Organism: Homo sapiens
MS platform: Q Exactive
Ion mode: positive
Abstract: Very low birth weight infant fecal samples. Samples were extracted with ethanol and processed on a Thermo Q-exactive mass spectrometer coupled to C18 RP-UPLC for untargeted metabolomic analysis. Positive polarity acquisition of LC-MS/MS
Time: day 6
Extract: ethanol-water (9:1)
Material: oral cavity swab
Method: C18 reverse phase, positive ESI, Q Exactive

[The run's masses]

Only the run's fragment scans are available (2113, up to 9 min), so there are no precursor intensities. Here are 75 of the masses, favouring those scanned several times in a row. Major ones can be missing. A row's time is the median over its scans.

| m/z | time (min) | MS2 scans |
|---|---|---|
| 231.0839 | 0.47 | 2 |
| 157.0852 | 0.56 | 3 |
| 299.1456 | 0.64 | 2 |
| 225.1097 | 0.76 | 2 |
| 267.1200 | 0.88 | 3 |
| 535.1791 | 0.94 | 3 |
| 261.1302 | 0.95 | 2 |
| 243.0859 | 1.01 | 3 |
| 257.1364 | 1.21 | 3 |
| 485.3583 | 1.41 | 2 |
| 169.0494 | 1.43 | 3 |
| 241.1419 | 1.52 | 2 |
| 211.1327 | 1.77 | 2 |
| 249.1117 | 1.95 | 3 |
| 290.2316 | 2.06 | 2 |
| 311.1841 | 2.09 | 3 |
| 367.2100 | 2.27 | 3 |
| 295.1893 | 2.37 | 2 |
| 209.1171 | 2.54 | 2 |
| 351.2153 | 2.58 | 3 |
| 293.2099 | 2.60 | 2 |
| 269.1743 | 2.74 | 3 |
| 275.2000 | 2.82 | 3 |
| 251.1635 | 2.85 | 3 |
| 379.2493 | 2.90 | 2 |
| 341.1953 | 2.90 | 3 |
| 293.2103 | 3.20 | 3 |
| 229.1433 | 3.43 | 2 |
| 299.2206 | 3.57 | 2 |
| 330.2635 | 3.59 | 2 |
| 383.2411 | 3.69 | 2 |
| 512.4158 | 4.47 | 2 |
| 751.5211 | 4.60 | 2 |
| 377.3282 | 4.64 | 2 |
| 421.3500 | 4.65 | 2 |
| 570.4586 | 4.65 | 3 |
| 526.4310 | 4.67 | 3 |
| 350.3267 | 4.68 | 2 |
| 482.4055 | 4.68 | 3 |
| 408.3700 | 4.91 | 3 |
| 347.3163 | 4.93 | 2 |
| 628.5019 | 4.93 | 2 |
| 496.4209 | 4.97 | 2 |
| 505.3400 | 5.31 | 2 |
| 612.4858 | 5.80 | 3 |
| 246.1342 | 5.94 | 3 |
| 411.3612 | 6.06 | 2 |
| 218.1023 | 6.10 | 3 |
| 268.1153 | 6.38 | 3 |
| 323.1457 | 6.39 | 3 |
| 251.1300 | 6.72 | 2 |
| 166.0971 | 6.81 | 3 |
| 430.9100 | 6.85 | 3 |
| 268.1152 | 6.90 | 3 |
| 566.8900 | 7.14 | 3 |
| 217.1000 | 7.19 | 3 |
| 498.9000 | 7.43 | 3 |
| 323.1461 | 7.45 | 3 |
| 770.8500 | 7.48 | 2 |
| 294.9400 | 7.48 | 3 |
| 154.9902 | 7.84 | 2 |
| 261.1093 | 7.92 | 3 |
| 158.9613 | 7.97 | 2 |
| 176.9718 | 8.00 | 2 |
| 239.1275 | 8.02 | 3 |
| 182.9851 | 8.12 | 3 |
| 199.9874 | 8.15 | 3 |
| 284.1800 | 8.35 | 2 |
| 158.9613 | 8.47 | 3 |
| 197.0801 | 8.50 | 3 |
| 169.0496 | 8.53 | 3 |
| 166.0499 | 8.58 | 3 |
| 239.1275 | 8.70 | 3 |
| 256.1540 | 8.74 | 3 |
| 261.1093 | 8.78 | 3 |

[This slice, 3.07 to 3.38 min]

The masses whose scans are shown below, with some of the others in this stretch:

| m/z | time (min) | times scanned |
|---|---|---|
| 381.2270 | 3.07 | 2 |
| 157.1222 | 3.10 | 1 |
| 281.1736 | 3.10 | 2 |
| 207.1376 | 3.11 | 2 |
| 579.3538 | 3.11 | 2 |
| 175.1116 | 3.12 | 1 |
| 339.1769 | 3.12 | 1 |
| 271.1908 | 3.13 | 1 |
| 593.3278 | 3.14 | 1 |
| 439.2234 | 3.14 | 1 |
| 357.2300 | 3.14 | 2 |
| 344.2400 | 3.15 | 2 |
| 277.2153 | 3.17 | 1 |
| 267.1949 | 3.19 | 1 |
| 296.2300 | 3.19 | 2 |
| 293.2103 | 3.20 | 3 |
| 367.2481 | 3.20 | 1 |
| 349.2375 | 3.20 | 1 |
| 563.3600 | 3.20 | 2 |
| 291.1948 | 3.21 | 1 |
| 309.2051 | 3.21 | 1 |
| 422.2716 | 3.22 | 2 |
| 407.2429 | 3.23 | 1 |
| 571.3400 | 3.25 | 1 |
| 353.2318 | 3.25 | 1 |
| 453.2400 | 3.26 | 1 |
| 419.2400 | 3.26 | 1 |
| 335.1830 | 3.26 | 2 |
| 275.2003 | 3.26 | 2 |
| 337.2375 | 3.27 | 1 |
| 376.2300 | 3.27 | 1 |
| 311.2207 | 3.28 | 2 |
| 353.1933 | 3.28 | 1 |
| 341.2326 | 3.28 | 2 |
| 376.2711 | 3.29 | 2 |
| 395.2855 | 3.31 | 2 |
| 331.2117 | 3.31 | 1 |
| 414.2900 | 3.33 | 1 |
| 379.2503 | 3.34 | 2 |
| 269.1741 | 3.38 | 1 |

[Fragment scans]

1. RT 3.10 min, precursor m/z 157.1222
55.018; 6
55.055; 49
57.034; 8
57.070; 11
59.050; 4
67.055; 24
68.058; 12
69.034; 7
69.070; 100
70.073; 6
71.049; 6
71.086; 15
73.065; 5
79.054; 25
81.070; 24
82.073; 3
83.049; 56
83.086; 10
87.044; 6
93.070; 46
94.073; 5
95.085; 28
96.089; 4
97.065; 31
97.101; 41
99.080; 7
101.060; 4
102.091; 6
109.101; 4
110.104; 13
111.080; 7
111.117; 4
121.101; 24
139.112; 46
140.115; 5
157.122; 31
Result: C9H17O2+; most likely C9H16O2 as [M+H]+. No structure assigned.
Peaks:
55.018 C3H3O+
55.055 C4H7+
57.034 C3H5O+
57.070 C4H9+
59.050 C3H7O+
67.055 C5H7+
69.034 C4H5O+
69.070 C5H9+
71.049 C4H7O+
71.086 C5H11+
73.065 C4H9O+
79.054 C6H7+
81.070 C6H9+
83.049 C5H7O+
83.086 C6H11+
87.044 C4H7O2+
93.070 C7H9+
95.085 C7H11+
97.065 C6H9O+
97.101 C7H13+
99.080 C6H11O+
101.060 C5H9O2+
109.101 C8H13+
111.080 C7H11O+
111.117 C8H15+
139.112 C9H15O+
157.122 C9H17O2+ (precursor)
Chance of each structure for C9H16O2 [M+H]+:
Delta-nonalactone, CCCCC1CCCC(=O)O1, p=0.14
-Nonanolactone, CCCCCC1CCC(=O)O1, p=0.14
3-Methyl-4-octanolide, CCCCC1OC(=O)CC1C, p=0.05
4-Hydroxynonenal, CCCCCC(O)C=CC=O, p=0.03
none of these, p=0.64

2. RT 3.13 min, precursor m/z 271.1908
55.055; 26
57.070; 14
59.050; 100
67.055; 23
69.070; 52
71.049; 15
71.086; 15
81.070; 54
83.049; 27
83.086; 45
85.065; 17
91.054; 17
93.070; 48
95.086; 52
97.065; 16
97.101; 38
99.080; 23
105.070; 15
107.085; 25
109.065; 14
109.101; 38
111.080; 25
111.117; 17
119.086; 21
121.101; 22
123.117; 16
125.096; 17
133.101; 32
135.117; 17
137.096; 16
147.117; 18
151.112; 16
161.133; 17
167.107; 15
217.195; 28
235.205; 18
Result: C15H27O4+; most likely C15H26O4 as [M+H]+. No structure assigned.
Peaks:
55.055 C4H7+
57.070 C4H9+
59.050 C3H7O+
67.055 C5H7+
69.070 C5H9+
71.049 C4H7O+
71.086 C5H11+
81.070 C6H9+
83.049 C5H7O+
83.086 C6H11+
85.065 C5H9O+
91.054 C7H7+
93.070 C7H9+
95.086 C7H11+
97.065 C6H9O+
97.101 C7H13+
99.080 C6H11O+
105.070 C8H9+
107.085 C8H11+
109.065 C7H9O+
109.101 C8H13+
111.080 C7H11O+
111.117 C8H15+
119.086 C9H11+
123.117 C9H15+
135.117 C10H15+
137.096 C9H13O+
147.117 C11H15+
151.112 C10H15O+
161.133 C12H17+
167.107 C10H15O2+

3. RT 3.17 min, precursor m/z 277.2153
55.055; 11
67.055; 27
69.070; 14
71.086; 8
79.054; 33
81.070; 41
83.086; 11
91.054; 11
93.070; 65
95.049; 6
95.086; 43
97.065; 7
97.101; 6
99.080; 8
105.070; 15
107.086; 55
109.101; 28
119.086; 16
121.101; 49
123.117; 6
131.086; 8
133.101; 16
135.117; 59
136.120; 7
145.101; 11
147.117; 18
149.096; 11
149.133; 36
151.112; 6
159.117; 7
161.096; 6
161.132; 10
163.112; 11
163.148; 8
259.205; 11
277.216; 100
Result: Ion formula C18H29O2+; adduct and structure open. Class: Fatty Acyls.
Peaks:
55.055 C4H7+
67.055 C5H7+
69.070 C5H9+
71.086 C5H11+
79.054 C6H7+
81.070 C6H9+
83.086 C6H11+
91.054 C7H7+
93.070 C7H9+
95.049 C6H7O+
95.086 C7H11+
97.065 C6H9O+
97.101 C7H13+
99.080 C6H11O+
105.070 C8H9+
107.086 C8H11+
109.101 C8H13+
119.086 C9H11+
123.117 C9H15+
131.086 C10H11+
135.117 C10H15+
145.101 C11H13+
147.117 C11H15+
149.133 C11H17+
151.112 C10H15O+
159.117 C12H15+
161.096 C11H13O+
161.132 C12H17+
163.112 C11H15O+
163.148 C12H19+
259.205 C18H27O+
277.216 C18H29O2+ (precursor)

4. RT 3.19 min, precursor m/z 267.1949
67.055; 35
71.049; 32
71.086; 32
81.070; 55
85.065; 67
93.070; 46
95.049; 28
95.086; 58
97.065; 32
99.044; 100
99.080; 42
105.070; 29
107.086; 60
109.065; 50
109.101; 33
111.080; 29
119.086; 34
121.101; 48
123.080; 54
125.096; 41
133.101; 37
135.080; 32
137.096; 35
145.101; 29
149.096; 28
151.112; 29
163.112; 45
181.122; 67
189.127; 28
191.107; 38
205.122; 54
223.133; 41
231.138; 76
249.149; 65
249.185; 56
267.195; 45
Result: Ion formula C16H27O3+; adduct and structure open.
Peaks:
67.055 C5H7+
71.049 C4H7O+
71.086 C5H11+
81.070 C6H9+
85.065 C5H9O+
93.070 C7H9+
95.049 C6H7O+
95.086 C7H11+
97.065 C6H9O+
99.044 C5H7O2+
99.080 C6H11O+
105.070 C8H9+
107.086 C8H11+
109.065 C7H9O+
109.101 C8H13+
111.080 C7H11O+
119.086 C9H11+
137.096 C9H13O+
145.101 C11H13+
151.112 C10H15O+
163.112 C11H15O+
181.122 C11H17O2+
189.127 C13H17O+
205.122 C13H17O2+
223.133 C13H19O3+
249.185 C16H25O2+
267.195 C16H27O3+ (precursor)

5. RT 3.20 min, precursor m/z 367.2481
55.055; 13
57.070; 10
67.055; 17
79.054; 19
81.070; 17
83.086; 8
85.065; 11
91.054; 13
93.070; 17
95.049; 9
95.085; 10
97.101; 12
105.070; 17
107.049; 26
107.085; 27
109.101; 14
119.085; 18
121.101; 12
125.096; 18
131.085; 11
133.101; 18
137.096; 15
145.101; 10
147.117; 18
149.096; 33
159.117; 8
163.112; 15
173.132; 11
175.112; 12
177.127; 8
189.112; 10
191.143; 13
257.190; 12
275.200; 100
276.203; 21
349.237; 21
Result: Ion formula C21H35O5+; adduct and structure open.
Peaks:
55.055 C4H7+
57.070 C4H9+
67.055 C5H7+
79.054 C6H7+
81.070 C6H9+
83.086 C6H11+
85.065 C5H9O+
91.054 C7H7+
93.070 C7H9+
95.049 C6H7O+
95.085 C7H11+
97.101 C7H13+
105.070 C8H9+
107.049 C7H7O+
107.085 C8H11+
109.101 C8H13+
119.085 C9H11+
131.085 C10H11+
137.096 C9H13O+
145.101 C11H13+
147.117 C11H15+
159.117 C12H15+
163.112 C11H15O+
173.132 C13H17+
175.112 C12H15O+
177.127 C12H17O+
189.112 C9H17O4+
191.143 C13H19O+
257.190 C18H25O+
275.200 C18H27O2+
349.237 C21H33O4+

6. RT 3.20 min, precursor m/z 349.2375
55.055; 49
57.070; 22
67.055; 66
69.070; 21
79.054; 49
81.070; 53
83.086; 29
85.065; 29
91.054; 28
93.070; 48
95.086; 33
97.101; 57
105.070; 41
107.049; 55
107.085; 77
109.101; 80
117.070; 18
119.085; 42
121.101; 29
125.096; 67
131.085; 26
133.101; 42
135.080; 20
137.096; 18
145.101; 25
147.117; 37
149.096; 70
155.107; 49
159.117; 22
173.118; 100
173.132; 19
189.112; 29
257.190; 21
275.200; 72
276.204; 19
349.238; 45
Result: Ion formula C21H33O4+; adduct and structure open.
Peaks:
55.055 C4H7+
57.070 C4H9+
67.055 C5H7+
69.070 C5H9+
79.054 C6H7+
81.070 C6H9+
83.086 C6H11+
85.065 C5H9O+
91.054 C7H7+
93.070 C7H9+
95.086 C7H11+
97.101 C7H13+
105.070 C8H9+
107.049 C7H7O+
107.085 C8H11+
109.101 C8H13+
117.070 C9H9+
119.085 C9H11+
131.085 C10H11+
137.096 C9H13O+
145.101 C11H13+
147.117 C11H15+
155.107 C9H15O2+
159.117 C12H15+
173.118 C9H17O3+
173.132 C13H17+
189.112 C9H17O4+
257.190 C18H25O+
275.200 C18H27O2+
349.238 C21H33O4+ (precursor)

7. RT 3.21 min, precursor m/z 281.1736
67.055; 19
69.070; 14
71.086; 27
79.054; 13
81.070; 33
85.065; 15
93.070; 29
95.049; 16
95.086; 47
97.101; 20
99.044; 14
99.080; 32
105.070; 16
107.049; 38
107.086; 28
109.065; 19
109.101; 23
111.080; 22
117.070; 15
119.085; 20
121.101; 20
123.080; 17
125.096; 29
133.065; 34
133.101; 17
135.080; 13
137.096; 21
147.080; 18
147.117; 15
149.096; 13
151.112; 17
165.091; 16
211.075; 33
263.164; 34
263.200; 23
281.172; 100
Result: Tentative composition C16H25O4+.
Peaks:
67.055 C5H7+
69.070 C5H9+
71.086 C5H11+
79.054 C6H7+
81.070 C6H9+
85.065 C5H9O+
93.070 C7H9+
95.049 C6H7O+
95.086 C7H11+
97.101 C7H13+
99.044 C5H7O2+
99.080 C6H11O+
105.070 C8H9+
107.049 C7H7O+
107.086 C8H11+
109.065 C7H9O+
109.101 C8H13+
111.080 C7H11O+
117.070 C9H9+
119.085 C9H11+
133.065 C9H9O+
137.096 C9H13O+
147.080 C10H11O+
147.117 C11H15+
151.112 C10H15O+
165.091 C10H13O2+
263.164 C16H23O3+
281.172 C16H25O4+ (precursor)

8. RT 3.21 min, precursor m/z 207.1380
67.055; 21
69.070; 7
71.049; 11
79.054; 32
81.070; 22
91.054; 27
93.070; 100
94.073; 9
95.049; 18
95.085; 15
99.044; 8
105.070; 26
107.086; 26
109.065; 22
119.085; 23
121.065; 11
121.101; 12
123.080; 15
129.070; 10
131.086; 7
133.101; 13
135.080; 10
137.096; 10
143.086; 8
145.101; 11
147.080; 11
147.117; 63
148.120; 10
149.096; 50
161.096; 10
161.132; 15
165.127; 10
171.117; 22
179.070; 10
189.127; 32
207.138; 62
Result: Ion formula C13H19O2+; adduct and structure open.
Peaks:
67.055 C5H7+
69.070 C5H9+
71.049 C4H7O+
79.054 C6H7+
81.070 C6H9+
91.054 C7H7+
93.070 C7H9+
95.049 C6H7O+
95.085 C7H11+
99.044 C5H7O2+
105.070 C8H9+
107.086 C8H11+
109.065 C7H9O+
119.085 C9H11+
121.065 C8H9O+
129.070 C10H9+
131.086 C10H11+
137.096 C9H13O+
143.086 C11H11+
145.101 C11H13+
147.080 C10H11O+
147.117 C11H15+
161.096 C11H13O+
161.132 C12H17+
165.127 C11H17O+
171.117 C13H15+
189.127 C13H17O+
207.138 C13H19O2+ (precursor)

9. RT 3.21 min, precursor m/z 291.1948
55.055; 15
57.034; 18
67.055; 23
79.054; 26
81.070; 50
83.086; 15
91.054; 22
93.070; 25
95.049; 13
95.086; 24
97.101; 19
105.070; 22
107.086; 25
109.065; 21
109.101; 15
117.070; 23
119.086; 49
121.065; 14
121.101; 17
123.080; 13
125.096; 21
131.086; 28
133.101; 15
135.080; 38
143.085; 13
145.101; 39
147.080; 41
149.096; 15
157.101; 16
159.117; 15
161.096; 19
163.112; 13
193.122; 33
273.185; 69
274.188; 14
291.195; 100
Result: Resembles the [M+H-2H2O]+ spectrum of FA 18:2;O3 (m/z 293.2111); the precursor differs by -H2. Ion formula C18H27O3+. The formula is firmer than the structure.
Peaks:
55.055 C4H7+
67.055 C5H7+
79.054 C6H7+
81.070 C6H9+
83.086 C6H11+
91.054 C7H7+
93.070 C7H9+
95.049 C6H7O+
95.086 C7H11+
97.101 C7H13+
105.070 C8H9+
107.086 C8H11+
109.065 C7H9O+
109.101 C8H13+
117.070 C9H9+
119.086 C9H11+
121.065 C8H9O+
131.086 C10H11+
143.085 C11H11+
145.101 C11H13+
147.080 C10H11O+
157.101 C12H13+
159.117 C12H15+
161.096 C11H13O+
163.112 C11H15O+
273.185 C18H25O2+
291.195 C18H27O3+ (precursor)

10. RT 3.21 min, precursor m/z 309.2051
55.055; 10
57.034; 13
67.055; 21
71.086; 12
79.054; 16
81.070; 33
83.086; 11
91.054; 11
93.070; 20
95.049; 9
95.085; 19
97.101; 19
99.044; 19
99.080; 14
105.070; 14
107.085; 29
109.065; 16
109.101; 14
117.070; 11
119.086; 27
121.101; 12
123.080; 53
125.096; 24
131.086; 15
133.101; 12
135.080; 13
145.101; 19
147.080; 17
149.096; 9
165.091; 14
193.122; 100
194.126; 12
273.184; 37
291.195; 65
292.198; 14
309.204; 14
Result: Ion formula C18H29O4+; adduct and structure open.
Peaks:
55.055 C4H7+
57.034 C3H5O+
67.055 C5H7+
71.086 C5H11+
79.054 C6H7+
81.070 C6H9+
83.086 C6H11+
91.054 C7H7+
93.070 C7H9+
95.049 C6H7O+
95.085 C7H11+
97.101 C7H13+
99.044 C5H7O2+
99.080 C6H11O+
105.070 C8H9+
107.085 C8H11+
109.065 C7H9O+
109.101 C8H13+
117.070 C9H9+
119.086 C9H11+
131.086 C10H11+
145.101 C11H13+
147.080 C10H11O+
165.091 C10H13O2+
193.122 C12H17O2+
273.184 C18H25O2+
291.195 C18H27O3+
309.204 C18H29O4+ (precursor)

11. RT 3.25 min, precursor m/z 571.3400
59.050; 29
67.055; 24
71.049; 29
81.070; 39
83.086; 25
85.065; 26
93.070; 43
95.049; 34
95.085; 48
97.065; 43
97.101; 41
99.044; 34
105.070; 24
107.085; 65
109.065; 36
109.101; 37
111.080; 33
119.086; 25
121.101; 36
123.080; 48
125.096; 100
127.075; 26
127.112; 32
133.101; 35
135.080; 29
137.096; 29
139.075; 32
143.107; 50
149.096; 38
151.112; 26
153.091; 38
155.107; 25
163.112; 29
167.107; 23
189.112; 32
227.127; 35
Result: Fragments with one fitting formula: 119.086 C9H11+, 109.101 C8H13+, 107.085 C8H11+, 105.070 C8H9+, 97.101 C7H13+, 95.085 C7H11+, 93.070 C7H9+, 83.086 C6H11+, 81.070 C6H9+, 67.055 C5H7+, 59.050 C3H7O+. Tentative formulas, best first: C37H47O5+, score 0.18.

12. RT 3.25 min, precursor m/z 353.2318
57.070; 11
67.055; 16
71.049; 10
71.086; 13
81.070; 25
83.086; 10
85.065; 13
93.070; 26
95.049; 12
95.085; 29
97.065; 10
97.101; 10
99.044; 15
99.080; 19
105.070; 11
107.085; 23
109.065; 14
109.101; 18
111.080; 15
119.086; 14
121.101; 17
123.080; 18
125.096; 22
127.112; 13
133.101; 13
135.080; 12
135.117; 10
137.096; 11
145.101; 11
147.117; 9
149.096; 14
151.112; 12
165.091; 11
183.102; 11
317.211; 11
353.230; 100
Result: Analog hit: 4-acetyloxy-8-(3-oxo-2-pent-2-enylcyclopenten-1-yl)octanoic acid | CCC=CCC1=C(CCCCC(CCC(=O)O)OC(C)=O)CCC1=O | [M+H]+ | delta +2.0157 | +H2. So [M+H]+ of C20H32O5. The scaffold is a hypothesis.
Peaks:
57.070 C4H9+
67.055 C5H7+
71.049 C4H7O+
71.086 C5H11+
81.070 C6H9+
83.086 C6H11+
85.065 C5H9O+
93.070 C7H9+
95.049 C6H7O+
95.085 C7H11+
97.065 C6H9O+
97.101 C7H13+
99.080 C6H11O+
105.070 C8H9+
107.085 C8H11+
109.065 C7H9O+
109.101 C8H13+
111.080 C7H11O+
119.086 C9H11+
135.117 C10H15+
137.096 C9H13O+
145.101 C11H13+
147.117 C11H15+
151.112 C10H15O+
353.230 C20H33O5+ (precursor)

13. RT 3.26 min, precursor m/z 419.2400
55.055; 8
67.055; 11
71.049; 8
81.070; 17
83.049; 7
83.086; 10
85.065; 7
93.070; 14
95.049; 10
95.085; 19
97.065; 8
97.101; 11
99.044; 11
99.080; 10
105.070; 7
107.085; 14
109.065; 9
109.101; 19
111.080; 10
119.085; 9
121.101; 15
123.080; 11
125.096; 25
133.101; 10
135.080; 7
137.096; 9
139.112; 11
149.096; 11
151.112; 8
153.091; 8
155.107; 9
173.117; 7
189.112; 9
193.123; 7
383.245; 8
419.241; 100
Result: Ion formula C22H36NaO6+; adduct and structure open. Another ion of the same compound would help confirm this.
Peaks:
55.055 C4H7+
67.055 C5H7+
71.049 C4H7O+
81.070 C6H9+
83.049 C5H7O+
83.086 C6H11+
85.065 C5H9O+
93.070 C7H9+
95.049 C6H7O+
95.085 C7H11+
97.065 C6H9O+
97.101 C7H13+
99.044 C5H7O2+
99.080 C6H11O+
105.070 C8H9+
107.085 C8H11+
109.065 C7H9O+
109.101 C8H13+
111.080 C7H11O+
119.085 C9H11+
137.096 C9H13O+
139.112 C9H15O+
151.112 C10H15O+
153.091 C9H13O2+
155.107 C9H15O2+
173.117 C9H17O3+
189.112 C9H17O4+
193.123 C12H17O2+
383.245 C21H35O6+
419.241 C22H36NaO6+ (precursor)

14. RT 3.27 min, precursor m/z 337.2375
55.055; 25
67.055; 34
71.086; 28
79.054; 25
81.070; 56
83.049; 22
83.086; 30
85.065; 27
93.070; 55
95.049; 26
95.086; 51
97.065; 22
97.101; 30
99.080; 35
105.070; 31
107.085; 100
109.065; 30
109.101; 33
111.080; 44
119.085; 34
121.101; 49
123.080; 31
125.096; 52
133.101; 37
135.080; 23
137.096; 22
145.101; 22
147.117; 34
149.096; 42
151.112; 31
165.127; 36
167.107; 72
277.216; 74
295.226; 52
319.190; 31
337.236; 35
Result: Ion formula C20H33O4+; adduct and structure open.
Peaks:
55.055 C4H7+
67.055 C5H7+
71.086 C5H11+
79.054 C6H7+
81.070 C6H9+
83.049 C5H7O+
83.086 C6H11+
85.065 C5H9O+
93.070 C7H9+
95.049 C6H7O+
95.086 C7H11+
97.065 C6H9O+
97.101 C7H13+
99.080 C6H11O+
105.070 C8H9+
107.085 C8H11+
109.065 C7H9O+
109.101 C8H13+
111.080 C7H11O+
119.085 C9H11+
137.096 C9H13O+
145.101 C11H13+
147.117 C11H15+
151.112 C10H15O+
165.127 C11H17O+
167.107 C10H15O2+
277.216 C18H29O2+
295.226 C18H31O3+
337.236 C20H33O4+ (precursor)

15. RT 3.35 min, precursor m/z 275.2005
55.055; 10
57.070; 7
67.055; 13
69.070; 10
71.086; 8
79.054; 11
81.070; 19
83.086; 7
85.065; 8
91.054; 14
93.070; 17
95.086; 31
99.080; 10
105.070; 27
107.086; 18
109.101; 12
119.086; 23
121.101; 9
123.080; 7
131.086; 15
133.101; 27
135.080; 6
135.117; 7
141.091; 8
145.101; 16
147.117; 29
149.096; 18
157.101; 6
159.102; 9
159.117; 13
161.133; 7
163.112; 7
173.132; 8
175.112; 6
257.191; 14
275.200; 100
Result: Ion formula C18H27O2+; adduct and structure open. Possibly formed in the source.
Peaks:
55.055 C4H7+
57.070 C4H9+
67.055 C5H7+
69.070 C5H9+
71.086 C5H11+
79.054 C6H7+
81.070 C6H9+
83.086 C6H11+
85.065 C5H9O+
91.054 C7H7+
93.070 C7H9+
95.086 C7H11+
99.080 C6H11O+
105.070 C8H9+
107.086 C8H11+
109.101 C8H13+
119.086 C9H11+
131.086 C10H11+
135.117 C10H15+
141.091 C8H13O2+
145.101 C11H13+
147.117 C11H15+
157.101 C12H13+
159.117 C12H15+
161.133 C12H17+
163.112 C11H15O+
173.132 C13H17+
175.112 C12H15O+
257.191 C18H25O+
275.200 C18H27O2+ (precursor)

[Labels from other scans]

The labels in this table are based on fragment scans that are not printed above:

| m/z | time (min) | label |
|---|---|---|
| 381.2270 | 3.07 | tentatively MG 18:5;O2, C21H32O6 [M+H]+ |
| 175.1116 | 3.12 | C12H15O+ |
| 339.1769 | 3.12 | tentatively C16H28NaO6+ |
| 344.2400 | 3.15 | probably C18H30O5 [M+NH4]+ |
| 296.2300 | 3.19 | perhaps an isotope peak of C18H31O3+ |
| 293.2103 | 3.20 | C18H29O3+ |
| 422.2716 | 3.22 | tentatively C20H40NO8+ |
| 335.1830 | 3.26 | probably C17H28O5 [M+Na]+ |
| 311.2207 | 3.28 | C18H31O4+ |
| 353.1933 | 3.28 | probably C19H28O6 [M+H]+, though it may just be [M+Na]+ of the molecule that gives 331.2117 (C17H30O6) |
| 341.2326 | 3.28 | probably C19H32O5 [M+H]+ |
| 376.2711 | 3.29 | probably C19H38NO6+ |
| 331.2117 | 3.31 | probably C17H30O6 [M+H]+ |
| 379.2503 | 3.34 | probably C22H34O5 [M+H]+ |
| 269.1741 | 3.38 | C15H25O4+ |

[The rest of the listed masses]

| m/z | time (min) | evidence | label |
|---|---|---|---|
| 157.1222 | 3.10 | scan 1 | probably C9H16O2 [M+H]+ |
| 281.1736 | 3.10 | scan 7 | tentatively C16H25O4+ |
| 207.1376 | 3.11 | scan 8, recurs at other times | C13H19O2+ (perhaps background, or a peak's tail) |
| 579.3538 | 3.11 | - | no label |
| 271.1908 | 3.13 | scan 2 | probably C15H26O4 [M+H]+ |
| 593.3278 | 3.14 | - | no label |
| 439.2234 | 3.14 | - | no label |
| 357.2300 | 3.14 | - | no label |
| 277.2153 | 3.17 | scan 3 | C18H29O2+ |
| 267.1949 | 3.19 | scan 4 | C16H27O3+ |
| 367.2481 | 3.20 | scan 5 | C21H35O5+ |
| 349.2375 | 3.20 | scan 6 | C21H33O4+ |
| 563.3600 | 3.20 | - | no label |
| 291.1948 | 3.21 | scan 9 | C18H27O3+ |
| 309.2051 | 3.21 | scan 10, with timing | probably [M+H-H2O]+ of the molecule that gives 344.2400 (C18H30O5) |
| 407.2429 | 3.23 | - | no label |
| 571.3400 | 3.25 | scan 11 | no label |
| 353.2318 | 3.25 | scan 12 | probably C20H32O5 [M+H]+ |
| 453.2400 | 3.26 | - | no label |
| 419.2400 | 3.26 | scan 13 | probably C22H36NaO6+ |
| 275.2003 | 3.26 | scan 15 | C18H27O2+ |
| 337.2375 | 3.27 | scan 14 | C20H33O4+ |
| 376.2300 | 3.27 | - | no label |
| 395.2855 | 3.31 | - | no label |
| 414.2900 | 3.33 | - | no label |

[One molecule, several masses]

- At 3.15 min, 2 masses probably come from one molecule, C18H30O5: 344.2400 [M+NH4]+ and 309.2051 [M+H-H2O]+.